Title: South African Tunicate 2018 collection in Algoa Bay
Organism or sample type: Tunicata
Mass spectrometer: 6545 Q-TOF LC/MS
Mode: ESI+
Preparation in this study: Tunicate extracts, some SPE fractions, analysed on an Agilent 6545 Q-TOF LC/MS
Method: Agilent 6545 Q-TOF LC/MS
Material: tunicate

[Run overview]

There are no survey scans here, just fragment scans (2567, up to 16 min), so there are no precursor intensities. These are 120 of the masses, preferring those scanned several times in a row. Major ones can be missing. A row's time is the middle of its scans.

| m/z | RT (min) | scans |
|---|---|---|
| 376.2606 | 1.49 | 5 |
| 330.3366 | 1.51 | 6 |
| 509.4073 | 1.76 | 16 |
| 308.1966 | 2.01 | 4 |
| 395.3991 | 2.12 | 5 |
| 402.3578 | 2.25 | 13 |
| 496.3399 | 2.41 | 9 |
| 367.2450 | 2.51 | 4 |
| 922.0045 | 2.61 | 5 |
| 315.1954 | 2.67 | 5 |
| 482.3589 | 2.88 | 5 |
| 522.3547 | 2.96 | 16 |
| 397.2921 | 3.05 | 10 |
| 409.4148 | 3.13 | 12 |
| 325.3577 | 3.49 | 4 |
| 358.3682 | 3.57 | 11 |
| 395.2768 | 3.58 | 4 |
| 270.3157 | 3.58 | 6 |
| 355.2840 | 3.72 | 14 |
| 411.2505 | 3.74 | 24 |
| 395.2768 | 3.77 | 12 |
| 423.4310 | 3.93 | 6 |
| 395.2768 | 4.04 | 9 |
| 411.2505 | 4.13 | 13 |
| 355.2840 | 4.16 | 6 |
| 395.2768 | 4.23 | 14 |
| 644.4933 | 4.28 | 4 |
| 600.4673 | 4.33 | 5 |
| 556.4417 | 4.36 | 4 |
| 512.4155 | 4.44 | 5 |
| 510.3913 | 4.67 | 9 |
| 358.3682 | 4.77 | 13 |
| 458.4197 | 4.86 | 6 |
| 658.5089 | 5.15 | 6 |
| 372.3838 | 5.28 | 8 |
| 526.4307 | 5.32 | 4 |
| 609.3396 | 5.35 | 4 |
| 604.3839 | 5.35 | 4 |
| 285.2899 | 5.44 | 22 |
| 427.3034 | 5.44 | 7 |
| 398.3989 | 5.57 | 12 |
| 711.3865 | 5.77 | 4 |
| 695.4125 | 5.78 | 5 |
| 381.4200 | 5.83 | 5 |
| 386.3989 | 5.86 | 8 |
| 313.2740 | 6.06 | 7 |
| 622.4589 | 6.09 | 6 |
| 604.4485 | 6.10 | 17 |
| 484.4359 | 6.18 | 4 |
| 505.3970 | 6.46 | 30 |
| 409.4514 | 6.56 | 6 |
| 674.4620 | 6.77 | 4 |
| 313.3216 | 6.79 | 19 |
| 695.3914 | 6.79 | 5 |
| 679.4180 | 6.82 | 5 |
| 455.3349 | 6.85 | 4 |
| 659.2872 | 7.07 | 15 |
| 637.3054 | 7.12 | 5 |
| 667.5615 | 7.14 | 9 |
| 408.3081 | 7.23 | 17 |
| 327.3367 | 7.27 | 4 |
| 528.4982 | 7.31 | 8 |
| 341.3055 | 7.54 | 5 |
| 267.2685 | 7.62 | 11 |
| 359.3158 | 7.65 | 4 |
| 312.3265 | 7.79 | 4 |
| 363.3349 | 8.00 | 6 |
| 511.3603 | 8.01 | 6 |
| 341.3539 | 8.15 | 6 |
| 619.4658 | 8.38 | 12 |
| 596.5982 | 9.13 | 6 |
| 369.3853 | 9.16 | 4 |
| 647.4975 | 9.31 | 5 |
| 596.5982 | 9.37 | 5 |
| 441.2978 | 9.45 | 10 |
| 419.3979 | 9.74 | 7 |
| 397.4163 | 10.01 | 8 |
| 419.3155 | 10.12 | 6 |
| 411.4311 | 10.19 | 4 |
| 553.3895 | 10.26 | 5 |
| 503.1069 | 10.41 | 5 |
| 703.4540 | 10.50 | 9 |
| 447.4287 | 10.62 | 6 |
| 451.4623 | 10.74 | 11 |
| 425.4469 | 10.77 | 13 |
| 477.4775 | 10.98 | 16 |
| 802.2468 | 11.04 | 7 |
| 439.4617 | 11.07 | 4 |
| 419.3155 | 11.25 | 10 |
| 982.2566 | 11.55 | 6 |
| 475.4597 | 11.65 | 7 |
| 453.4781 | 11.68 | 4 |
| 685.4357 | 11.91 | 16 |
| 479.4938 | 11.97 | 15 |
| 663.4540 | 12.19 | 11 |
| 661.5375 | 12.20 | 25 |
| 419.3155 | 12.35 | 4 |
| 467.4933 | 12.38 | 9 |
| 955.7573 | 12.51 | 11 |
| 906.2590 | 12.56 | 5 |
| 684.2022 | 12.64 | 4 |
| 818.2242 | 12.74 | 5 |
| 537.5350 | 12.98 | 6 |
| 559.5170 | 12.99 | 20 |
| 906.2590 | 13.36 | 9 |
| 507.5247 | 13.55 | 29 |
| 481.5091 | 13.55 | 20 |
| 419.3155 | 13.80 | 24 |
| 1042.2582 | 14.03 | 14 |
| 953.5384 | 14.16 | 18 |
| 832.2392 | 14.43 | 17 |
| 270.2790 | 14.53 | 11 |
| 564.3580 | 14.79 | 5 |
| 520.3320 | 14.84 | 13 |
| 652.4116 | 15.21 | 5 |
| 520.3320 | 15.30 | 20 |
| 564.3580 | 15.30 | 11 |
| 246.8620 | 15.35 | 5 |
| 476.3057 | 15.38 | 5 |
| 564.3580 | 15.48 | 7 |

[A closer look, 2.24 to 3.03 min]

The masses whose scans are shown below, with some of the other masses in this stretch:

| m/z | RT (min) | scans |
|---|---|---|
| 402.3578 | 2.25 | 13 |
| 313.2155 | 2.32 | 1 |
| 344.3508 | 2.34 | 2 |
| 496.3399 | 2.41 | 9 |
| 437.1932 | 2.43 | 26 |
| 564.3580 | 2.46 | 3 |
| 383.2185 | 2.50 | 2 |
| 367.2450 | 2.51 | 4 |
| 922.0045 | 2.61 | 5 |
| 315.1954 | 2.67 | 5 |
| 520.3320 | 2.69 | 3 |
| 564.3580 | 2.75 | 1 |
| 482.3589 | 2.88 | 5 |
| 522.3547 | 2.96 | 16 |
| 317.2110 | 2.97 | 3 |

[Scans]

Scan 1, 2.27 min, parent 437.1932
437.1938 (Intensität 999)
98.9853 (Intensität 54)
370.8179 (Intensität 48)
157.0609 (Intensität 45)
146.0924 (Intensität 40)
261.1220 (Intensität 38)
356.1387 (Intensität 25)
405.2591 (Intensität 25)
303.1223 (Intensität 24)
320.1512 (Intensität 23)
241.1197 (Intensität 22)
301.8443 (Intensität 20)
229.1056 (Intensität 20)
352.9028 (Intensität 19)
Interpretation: Tentative composition C24H30NaO6+. A better scan would help confirm this.

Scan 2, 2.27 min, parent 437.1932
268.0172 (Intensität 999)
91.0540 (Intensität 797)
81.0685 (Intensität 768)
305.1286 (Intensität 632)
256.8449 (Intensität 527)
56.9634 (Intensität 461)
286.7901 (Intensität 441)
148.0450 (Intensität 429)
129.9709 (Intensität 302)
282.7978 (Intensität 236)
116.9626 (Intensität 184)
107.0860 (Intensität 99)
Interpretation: Tentative composition C24H30NaO6+. A better scan would help confirm this.

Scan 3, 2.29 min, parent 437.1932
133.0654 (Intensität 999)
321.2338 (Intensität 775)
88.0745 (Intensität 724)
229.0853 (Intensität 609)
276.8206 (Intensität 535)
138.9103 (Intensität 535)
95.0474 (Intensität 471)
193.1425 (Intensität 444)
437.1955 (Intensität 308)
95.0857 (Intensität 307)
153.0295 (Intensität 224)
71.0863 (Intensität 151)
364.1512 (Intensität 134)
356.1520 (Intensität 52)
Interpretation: [M+Na]+ of C24H30O6; best candidate, uncertain: Eplerenone, COC(=O)C1CC2=CC(=O)CCC2(C)C23OC2CC2(C)C(CCC24CCC(=O)O4)C13. A better scan would help confirm this. Estimated probability 0.51.
Ranked candidates for C24H30O6 [M+Na]+:
- Eplerenone, COC(=O)C1CC2=CC(=O)CCC2(C)C23OC2CC2(C)C(CCC24CCC(=O)O4)C13, p=0.51
- not listed, p=0.49
Peaks:
- m/z 437.1955 precursor
- m/z 229.0853 C14H13O3+
- m/z 193.1425 C9H21O4+
- m/z 133.0654 C9H9O+
- m/z 95.0857 C7H11+
- m/z 95.0474 C4H8NaO+
- m/z 71.0863 C5H11+

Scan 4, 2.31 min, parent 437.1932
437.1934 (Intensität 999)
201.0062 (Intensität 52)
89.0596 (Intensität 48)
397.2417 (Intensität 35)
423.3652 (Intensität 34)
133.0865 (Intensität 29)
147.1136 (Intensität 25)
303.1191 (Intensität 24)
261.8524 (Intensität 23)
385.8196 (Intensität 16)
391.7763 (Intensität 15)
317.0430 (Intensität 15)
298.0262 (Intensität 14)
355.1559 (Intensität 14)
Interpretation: Tentative composition C24H30NaO6+. A better scan would help confirm this.

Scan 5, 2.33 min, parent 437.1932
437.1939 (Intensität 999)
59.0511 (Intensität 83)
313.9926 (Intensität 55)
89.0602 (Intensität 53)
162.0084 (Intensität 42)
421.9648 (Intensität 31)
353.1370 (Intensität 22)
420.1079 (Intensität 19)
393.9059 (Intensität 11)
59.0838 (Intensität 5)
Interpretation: Tentative composition C24H30NaO6+. A better scan would help confirm this.

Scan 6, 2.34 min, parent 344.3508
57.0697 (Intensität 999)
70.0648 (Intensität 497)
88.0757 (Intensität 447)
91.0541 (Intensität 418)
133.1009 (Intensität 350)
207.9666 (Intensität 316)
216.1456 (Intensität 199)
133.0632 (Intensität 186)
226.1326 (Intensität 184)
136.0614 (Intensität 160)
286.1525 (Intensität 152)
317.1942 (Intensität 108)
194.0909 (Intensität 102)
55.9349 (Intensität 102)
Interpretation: Low-mass fragments fit 133.1009 C10H13+, 91.0541 C7H7+, 88.0757 C4H10NO+, 70.0648 C4H8N+, 57.0697 C4H9+. Tentative formulas, best first: C21H46NO2+, score 0.12.

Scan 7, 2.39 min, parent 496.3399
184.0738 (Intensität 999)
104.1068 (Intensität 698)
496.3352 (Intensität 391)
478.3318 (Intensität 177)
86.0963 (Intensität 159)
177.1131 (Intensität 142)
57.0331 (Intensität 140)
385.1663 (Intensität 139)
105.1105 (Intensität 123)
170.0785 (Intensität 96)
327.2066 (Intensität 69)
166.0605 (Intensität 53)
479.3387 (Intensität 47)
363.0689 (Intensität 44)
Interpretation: Fragments are those of a lysophosphatidylcholine. Mass fits LPC 16:0, C24H50NO7P, as [M+H]+.
Peaks:
- m/z 496.3352 precursor
- m/z 184.0738 C5H15NO4P+
- m/z 104.1068 C5H14NO+
- m/z 86.0963 C5H12N+
- m/z 57.0331 C3H5O+

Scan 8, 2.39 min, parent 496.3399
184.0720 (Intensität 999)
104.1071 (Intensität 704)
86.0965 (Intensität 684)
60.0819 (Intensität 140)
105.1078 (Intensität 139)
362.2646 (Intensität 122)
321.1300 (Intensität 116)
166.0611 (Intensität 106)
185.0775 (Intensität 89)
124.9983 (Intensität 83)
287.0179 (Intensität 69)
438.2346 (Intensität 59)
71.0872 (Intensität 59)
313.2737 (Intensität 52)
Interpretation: Fragments are those of a lysophosphatidylcholine. Mass fits LPC 16:0, C24H50NO7P, as [M+H]+.
Peaks:
- m/z 313.2737 C19H37O3+
- m/z 184.0720 C5H15NO4P+
- m/z 104.1071 C5H14NO+
- m/z 86.0965 C5H12N+

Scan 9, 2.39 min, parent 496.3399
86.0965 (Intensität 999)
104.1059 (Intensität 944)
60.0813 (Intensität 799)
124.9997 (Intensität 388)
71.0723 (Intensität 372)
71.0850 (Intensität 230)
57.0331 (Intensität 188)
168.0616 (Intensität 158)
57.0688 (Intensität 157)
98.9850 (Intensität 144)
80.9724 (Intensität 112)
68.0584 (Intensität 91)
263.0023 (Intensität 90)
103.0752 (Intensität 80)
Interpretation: Level 3: C24H50NO7P | [M+H]+ | LPC 16:0 or isomer.
Peaks:
- m/z 124.9997 C2H6O4P+
- m/z 104.1059 C5H14NO+
- m/z 86.0965 C5H12N+
- m/z 60.0813 C3H10N+

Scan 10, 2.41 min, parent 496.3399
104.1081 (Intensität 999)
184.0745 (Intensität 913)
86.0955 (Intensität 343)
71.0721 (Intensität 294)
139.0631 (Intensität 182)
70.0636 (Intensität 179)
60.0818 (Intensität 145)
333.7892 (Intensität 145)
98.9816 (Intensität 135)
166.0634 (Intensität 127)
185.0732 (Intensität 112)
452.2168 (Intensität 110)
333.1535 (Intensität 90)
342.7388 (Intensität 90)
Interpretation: LPC 16:0, C24H50NO7P, [M+H]+; lysophosphatidylcholine by its class-specific fragments.
Peaks:
- m/z 166.0634 C5H13NO3P+
- m/z 139.0631 C7H9NO2+•
- m/z 86.0955 C5H12N+

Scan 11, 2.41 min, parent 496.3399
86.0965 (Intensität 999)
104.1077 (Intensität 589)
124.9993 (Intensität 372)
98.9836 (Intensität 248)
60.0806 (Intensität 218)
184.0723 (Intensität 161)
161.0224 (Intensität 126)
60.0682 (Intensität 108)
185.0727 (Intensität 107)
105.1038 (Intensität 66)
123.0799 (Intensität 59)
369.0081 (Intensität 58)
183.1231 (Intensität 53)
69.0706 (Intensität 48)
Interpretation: Tentative: LPC 16:0 (C24H50NO7P, [M+H]+).
Peaks:
- m/z 184.0723 C5H15NO4P+
- m/z 124.9993 C2H6O4P+
- m/z 104.1077 C5H14NO+
- m/z 98.9836 H4O4P+
- m/z 86.0965 C5H12N+
- m/z 60.0806 C3H10N+

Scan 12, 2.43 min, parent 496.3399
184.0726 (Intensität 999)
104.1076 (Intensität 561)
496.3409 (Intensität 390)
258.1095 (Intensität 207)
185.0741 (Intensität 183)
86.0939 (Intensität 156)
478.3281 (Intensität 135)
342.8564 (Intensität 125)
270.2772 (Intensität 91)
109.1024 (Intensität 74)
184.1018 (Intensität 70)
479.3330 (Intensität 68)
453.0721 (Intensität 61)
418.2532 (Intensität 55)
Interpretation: Fragments are those of a lysophosphatidylcholine. Mass fits LPC 16:0, C24H50NO7P, as [M+H]+.
Peaks:
- m/z 496.3409 precursor
- m/z 478.3281 C24H49NO6P+ loss of H2O
- m/z 270.2772 C17H36NO+
- m/z 258.1095 C8H21NO6P+
- m/z 184.0726 C5H15NO4P+
- m/z 104.1076 C5H14NO+

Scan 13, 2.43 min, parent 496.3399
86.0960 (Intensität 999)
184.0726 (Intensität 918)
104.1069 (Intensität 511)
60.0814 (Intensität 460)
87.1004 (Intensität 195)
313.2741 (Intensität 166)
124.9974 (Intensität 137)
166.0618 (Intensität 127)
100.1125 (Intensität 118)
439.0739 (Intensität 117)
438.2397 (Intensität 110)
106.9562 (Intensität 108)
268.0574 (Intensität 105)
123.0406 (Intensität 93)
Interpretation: lysophosphatidylcholine; LPC 16:0; C24H50NO7P; [M+H]+. Branching and the place of the chain on the backbone are not determined.
Peaks:
- m/z 313.2741 C19H37O3+
- m/z 184.0726 C5H15NO4P+
- m/z 166.0618 C5H13NO3P+
- m/z 104.1069 C5H14NO+
- m/z 100.1125 C6H14N+
- m/z 86.0960 C5H12N+
- m/z 60.0814 C3H10N+

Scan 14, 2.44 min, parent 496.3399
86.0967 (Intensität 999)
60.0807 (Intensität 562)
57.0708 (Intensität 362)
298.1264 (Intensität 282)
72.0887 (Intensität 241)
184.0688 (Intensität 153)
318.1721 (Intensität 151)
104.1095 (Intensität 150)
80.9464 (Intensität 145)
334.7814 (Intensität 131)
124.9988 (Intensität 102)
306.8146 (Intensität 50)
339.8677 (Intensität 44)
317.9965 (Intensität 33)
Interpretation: Composition C24H51NO7P+; not identified further. Estimated probability 1.00. Likely class: Glycerophospholipids.
Peaks:
- m/z 124.9988 C2H6O4P+
- m/z 86.0967 C5H12N+
- m/z 60.0807 C3H10N+

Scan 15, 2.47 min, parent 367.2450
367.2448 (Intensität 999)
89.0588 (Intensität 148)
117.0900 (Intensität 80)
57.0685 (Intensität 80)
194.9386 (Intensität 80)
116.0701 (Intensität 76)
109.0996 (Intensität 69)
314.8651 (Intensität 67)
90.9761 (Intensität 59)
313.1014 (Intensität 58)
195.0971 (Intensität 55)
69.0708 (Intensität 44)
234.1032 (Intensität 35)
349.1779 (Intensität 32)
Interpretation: Tentative composition C19H36NaO5+.

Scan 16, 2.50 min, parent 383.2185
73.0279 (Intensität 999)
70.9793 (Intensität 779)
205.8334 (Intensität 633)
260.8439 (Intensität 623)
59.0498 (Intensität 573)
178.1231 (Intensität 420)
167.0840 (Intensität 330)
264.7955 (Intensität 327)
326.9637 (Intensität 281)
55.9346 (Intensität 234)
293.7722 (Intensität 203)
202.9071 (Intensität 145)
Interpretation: Tentative composition C22H32NaO4+. A better scan would help confirm this. Some main peaks are unassigned, so the spectrum may be mixed.

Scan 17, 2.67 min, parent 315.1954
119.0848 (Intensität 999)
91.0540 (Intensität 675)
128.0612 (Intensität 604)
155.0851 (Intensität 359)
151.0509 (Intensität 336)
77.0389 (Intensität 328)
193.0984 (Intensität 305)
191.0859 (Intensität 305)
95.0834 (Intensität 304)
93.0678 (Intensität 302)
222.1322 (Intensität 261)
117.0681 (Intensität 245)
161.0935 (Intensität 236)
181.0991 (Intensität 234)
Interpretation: Composition C20H27O3+; not identified further. Estimated probability 0.99.
Peaks:
- m/z 155.0851 C12H11+
- m/z 128.0612 C10H8+•
- m/z 119.0848 C9H11+
- m/z 91.0540 C7H7+
- m/z 77.0389 C6H5+

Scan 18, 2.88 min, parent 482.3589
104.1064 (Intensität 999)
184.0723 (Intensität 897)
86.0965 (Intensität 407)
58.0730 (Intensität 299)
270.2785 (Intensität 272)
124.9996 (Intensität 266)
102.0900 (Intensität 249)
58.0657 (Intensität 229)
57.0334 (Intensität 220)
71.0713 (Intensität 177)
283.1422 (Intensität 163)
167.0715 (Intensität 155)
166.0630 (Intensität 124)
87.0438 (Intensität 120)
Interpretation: Level 3: C24H52NO6P | [M+H]+ | LPC O-16:0 or isomer.
Peaks:
- m/z 184.0723 C5H15NO4P+
- m/z 124.9996 C2H6O4P+
- m/z 104.1064 C5H14NO+
- m/z 86.0965 C5H12N+

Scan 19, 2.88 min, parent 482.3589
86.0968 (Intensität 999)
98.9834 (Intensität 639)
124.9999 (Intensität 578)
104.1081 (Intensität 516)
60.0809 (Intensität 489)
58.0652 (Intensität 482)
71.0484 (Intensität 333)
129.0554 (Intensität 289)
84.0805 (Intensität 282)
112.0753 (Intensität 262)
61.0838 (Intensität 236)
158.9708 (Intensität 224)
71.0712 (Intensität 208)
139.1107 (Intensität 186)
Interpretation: Composition C24H53NO6P+; not identified further. Estimated probability 0.95. Likely class: Glycerophospholipids.
Peaks:
- m/z 139.1107 C9H15O+
- m/z 129.0554 C6H9O3+
- m/z 124.9999 C2H6O4P+
- m/z 112.0753 C6H10NO+
- m/z 98.9834 H4O4P+
- m/z 86.0968 C5H12N+
- m/z 84.0805 C5H10N+
- m/z 71.0484 C4H7O+
- m/z 60.0809 C3H10N+
- m/z 58.0652 C3H8N+

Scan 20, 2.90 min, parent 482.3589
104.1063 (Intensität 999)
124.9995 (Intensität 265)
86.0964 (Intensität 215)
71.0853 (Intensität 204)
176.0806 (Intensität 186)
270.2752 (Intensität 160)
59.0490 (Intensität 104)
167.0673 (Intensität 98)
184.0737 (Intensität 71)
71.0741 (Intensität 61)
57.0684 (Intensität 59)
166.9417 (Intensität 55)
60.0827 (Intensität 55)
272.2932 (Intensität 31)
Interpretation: Level 3: C24H52NO6P | [M+H]+ | LPC O-16:0 or isomer.
Peaks:
- m/z 184.0737 C5H15NO4P+
- m/z 124.9995 C2H6O4P+
- m/z 104.1063 C5H14NO+
- m/z 86.0964 C5H12N+
- m/z 71.0853 C5H11+

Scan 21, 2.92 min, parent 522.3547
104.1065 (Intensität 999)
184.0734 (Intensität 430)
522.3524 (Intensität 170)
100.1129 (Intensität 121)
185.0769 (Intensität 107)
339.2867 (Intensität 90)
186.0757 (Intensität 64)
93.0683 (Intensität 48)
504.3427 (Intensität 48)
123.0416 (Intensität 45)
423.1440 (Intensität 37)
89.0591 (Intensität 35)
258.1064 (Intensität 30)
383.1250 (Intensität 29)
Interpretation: lysophosphatidylcholine; LPC 18:1; C26H52NO7P; [M+H]+.
Peaks:
- m/z 522.3524 precursor
- m/z 504.3427 C26H51NO6P+ loss of H2O
- m/z 184.0734 C5H15NO4P+
- m/z 104.1065 C5H14NO+
- m/z 100.1129 C6H14N+

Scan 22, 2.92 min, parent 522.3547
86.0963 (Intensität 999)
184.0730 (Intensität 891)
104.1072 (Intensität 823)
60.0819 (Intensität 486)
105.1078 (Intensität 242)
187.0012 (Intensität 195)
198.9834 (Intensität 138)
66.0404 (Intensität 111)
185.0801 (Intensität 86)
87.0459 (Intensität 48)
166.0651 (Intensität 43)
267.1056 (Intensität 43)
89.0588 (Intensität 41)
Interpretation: Level 3: LPC 18:1 | C26H52NO7P | [M+H]+.
Peaks:
- m/z 185.0801 C9H13O4+
- m/z 184.0730 C5H15NO4P+
- m/z 166.0651 C12H8N+
- m/z 104.1072 C5H14NO+
- m/z 86.0963 C5H12N+

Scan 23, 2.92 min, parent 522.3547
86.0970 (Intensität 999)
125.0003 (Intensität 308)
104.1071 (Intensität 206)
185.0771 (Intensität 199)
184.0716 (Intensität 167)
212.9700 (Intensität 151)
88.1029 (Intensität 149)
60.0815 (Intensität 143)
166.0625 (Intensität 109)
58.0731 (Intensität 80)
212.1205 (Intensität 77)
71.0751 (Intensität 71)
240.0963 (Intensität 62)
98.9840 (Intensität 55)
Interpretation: Composition C26H53NO7P+; not identified further. Estimated probability 0.99. Likely class: Glycerophospholipids.
Peaks:
- m/z 166.0625 C5H13NO3P+
- m/z 125.0003 C2H6O4P+
- m/z 104.1071 C5H14NO+
- m/z 98.9840 H4O4P+
- m/z 86.0970 C5H12N+
- m/z 60.0815 C3H10N+

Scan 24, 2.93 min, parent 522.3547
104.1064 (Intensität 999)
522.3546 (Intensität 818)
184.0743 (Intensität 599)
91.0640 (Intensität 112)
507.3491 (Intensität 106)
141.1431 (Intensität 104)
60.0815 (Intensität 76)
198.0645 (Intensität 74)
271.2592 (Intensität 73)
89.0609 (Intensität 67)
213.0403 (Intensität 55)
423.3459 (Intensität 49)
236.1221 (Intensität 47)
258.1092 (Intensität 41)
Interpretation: lysophosphatidylcholine; LPC 18:1; C26H52NO7P; [M+H]+. Double-bond position and branching are not determined.
Peaks:
- m/z 522.3546 precursor
- m/z 423.3459 C26H47O4+
- m/z 258.1092 C8H21NO6P+
- m/z 104.1064 C5H14NO+
- m/z 60.0815 C3H10N+

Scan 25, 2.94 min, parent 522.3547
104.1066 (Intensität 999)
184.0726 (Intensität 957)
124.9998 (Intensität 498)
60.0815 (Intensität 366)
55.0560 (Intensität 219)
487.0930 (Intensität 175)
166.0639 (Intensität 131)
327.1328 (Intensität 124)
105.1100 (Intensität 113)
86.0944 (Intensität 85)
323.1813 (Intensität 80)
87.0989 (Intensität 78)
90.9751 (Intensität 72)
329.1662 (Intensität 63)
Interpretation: Level 3: LPC 18:1 | C26H52NO7P | [M+H]+. Double-bond position and branching are not determined.
Peaks:
- m/z 184.0726 C5H15NO4P+
- m/z 166.0639 C12H8N+
- m/z 124.9998 C2H6O4P+
- m/z 104.1066 C5H14NO+
- m/z 60.0815 C3H10N+

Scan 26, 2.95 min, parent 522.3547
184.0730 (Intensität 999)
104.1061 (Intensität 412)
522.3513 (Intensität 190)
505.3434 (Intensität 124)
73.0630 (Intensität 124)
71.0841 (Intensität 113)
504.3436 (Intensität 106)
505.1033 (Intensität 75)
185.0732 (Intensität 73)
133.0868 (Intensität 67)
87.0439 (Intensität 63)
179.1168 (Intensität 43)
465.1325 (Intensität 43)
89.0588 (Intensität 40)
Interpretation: lysophosphatidylcholine; LPC 18:1; C26H52NO7P; [M+H]+.
Peaks:
- m/z 522.3513 precursor
- m/z 504.3436 C26H51NO6P+ loss of H2O
- m/z 184.0730 C5H15NO4P+
- m/z 104.1061 C5H14NO+
- m/z 87.0439 C4H7O2+

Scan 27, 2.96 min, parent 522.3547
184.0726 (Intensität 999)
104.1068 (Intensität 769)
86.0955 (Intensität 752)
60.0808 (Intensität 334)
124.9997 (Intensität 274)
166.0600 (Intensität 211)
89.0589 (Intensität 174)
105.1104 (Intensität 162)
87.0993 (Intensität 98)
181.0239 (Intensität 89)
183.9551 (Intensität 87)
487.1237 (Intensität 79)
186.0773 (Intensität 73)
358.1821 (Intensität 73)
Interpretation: Fragments are those of a lysophosphatidylcholine. Mass fits LPC 18:1, C26H52NO7P, as [M+H]+. The chain is known only by its carbons and double bonds.
Peaks:
- m/z 184.0726 C5H15NO4P+
- m/z 124.9997 C2H6O4P+
- m/z 104.1068 C5H14NO+
- m/z 86.0955 C5H12N+
- m/z 60.0808 C3H10N+

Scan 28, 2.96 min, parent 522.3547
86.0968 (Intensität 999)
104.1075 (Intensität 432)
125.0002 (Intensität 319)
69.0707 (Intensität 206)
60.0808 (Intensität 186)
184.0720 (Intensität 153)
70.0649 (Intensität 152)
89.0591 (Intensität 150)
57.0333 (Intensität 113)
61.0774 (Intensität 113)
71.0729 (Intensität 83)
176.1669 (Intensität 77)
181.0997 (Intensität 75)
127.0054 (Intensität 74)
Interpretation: Level 3: C26H53NO7P | [M]+ | LPC 18:1 or isomer. Belongs to lysophosphatidylcholine.
Peaks:
- m/z 184.0720 C5H15NO4P+
- m/z 125.0002 C2H6O4P+
- m/z 104.1075 C5H14NO+
- m/z 86.0968 C5H12N+
- m/z 70.0649 C4H8N+
- m/z 69.0707 C5H9+
- m/z 60.0808 C3H10N+
- m/z 57.0333 C3H5O+

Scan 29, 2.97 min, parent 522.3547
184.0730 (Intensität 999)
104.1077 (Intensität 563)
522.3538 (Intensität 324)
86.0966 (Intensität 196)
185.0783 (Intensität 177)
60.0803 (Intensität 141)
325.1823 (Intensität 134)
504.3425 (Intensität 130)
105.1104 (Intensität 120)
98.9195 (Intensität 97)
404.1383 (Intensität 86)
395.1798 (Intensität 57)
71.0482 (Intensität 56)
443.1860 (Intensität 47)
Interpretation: LPC 18:1, C26H52NO7P, [M+H]+; lysophosphatidylcholine by its class-specific fragments.
Peaks:
- m/z 522.3538 precursor
- m/z 504.3425 C26H51NO6P+ loss of H2O
- m/z 184.0730 C5H15NO4P+
- m/z 104.1077 C5H14NO+
- m/z 86.0966 C5H12N+
- m/z 71.0482 C4H7O+
- m/z 60.0803 C3H10N+

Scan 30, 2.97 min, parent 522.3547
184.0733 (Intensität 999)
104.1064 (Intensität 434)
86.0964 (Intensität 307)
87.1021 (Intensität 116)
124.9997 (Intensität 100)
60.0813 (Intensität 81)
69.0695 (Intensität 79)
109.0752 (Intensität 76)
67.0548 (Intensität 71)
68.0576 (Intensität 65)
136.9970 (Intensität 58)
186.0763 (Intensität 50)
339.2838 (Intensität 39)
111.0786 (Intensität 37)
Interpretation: [M+H]+ of LPC 18:1, C26H52NO7P (rule-based lipid annotation).
Peaks:
- m/z 184.0733 C5H15NO4P+
- m/z 124.9997 C2H6O4P+
- m/z 104.1064 C5H14NO+
- m/z 86.0964 C5H12N+
- m/z 69.0695 C5H9+
- m/z 67.0548 C5H7+
- m/z 60.0813 C3H10N+

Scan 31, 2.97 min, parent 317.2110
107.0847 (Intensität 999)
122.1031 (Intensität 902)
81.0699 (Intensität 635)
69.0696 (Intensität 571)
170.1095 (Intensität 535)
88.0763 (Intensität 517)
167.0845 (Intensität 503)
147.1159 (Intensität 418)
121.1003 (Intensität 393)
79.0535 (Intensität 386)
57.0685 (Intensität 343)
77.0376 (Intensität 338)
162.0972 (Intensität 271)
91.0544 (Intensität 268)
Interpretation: Composition C20H29O3+; not identified further. Estimated probability 0.98.
Ranked candidates for C20H28O3 [M+H]+:
- hydroxyretinoate, CC(C=CC1=C(C)C(O)CCC1(C)C)=CC=CC(C)=CC(=O)O, p=0.23
- Cinerin i, CC=CCC1=C(C)C(OC(=O)C2C(C=C(C)C)C2(C)C)CC1=O, p=0.10
- CC(C=CC=C(C)C1C=C2C(C)(C)CCCC2(C)O1)=CC(=O)O, p=0.05
- C=C1CCCC2C1(C)CCC(C)C2(C)C1C=C(C=O)CC(=O)O1, p=0.04
- not listed, p=0.58
Peaks:
- m/z 170.1095 C13H14+•
- m/z 167.0845 C13H11+
- m/z 147.1159 C11H15+
- m/z 121.1003 C9H13+
- m/z 107.0847 C8H11+
- m/z 91.0544 C7H7+
- m/z 81.0699 C6H9+
- m/z 79.0535 C6H7+
- m/z 77.0376 C6H5+
- m/z 69.0696 C5H9+

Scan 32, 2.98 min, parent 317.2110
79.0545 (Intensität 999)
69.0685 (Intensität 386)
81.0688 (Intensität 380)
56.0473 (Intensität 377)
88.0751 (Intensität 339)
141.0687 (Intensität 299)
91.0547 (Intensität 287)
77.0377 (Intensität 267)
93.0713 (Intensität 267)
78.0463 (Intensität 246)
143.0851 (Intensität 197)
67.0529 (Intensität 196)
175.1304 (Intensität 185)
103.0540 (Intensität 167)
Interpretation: Composition C20H29O3+; not identified further. Estimated probability 0.99.
Ranked candidates:
- 15-deoxy-PGJ2, CCCCCC=CC=C1C(=O)C=CC1CC=CCCCC(=O)O as [M+H]+, p=0.06
- PGI2, CCCCCC(O)C=CC1C(O)CC2OC(=CCCCC(=O)O)CC21 as [M+H-2H2O]+, p=0.06
- not listed, p=0.88
Peaks:
- m/z 143.0851 C11H11+
- m/z 141.0687 C11H9+
- m/z 103.0540 C8H7+
- m/z 91.0547 C7H7+
- m/z 81.0688 C6H9+
- m/z 79.0545 C6H7+
- m/z 78.0463 C6H6+•
- m/z 77.0377 C6H5+

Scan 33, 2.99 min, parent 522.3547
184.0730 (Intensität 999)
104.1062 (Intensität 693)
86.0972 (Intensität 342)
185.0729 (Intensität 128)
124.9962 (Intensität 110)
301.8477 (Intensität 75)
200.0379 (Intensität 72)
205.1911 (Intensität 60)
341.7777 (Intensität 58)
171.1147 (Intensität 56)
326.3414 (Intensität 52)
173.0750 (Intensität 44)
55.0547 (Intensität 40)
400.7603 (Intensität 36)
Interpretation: Fragments are those of a lysophosphatidylcholine. Mass fits LPC 18:1, C26H52NO7P, as [M+H]+.
Peaks:
- m/z 326.3414 C21H44NO+
- m/z 184.0730 C5H15NO4P+
- m/z 104.1062 C5H14NO+
- m/z 86.0972 C5H12N+

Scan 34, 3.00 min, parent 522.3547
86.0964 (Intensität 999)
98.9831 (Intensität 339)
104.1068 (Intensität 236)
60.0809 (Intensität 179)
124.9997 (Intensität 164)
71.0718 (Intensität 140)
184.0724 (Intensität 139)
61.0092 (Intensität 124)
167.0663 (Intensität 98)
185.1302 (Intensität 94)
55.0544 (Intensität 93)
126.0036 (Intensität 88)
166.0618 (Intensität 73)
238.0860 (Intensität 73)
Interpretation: Composition C26H53NO7P+; not identified further. Estimated probability 0.99. Likely class: Glycerophospholipids.
Peaks:
- m/z 184.0724 C5H15NO4P+
- m/z 166.0618 C5H13NO3P+
- m/z 124.9997 C2H6O4P+
- m/z 104.1068 C5H14NO+
- m/z 98.9831 H4O4P+
- m/z 86.0964 C5H12N+
- m/z 60.0809 C3H10N+
- m/z 55.0544 C4H7+

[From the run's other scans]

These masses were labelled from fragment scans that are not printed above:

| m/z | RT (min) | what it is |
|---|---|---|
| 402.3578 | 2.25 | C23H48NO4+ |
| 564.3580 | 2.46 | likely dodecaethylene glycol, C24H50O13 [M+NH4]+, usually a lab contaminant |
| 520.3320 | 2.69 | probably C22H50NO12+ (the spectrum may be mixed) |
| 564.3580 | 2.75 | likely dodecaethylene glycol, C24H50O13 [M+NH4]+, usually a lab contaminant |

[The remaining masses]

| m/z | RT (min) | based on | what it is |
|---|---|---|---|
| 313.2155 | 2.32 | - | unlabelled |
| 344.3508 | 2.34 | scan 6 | unlabelled |
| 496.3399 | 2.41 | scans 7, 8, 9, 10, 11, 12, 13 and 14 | LPC 16:0, C24H50NO7P [M+H]+ |
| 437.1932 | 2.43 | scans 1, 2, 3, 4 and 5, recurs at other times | tentatively Eplerenone, C24H30O6 [M+Na]+ (perhaps background, or a peak's tail) |
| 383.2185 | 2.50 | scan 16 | tentatively C22H32NaO4+ (the spectrum may be mixed) |
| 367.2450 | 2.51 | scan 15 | tentatively C19H36NaO5+ |
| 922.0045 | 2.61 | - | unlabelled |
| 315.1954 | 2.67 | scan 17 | C20H27O3+ |
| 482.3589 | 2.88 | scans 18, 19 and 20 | tentatively LPC O-16:0 or an isomer, C24H52NO6P [M+H]+ |
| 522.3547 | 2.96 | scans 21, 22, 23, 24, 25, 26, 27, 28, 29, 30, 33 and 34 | LPC 18:1, C26H52NO7P [M+H]+ |
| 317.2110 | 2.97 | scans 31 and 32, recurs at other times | C20H29O3+ (perhaps background, or a peak's tail) |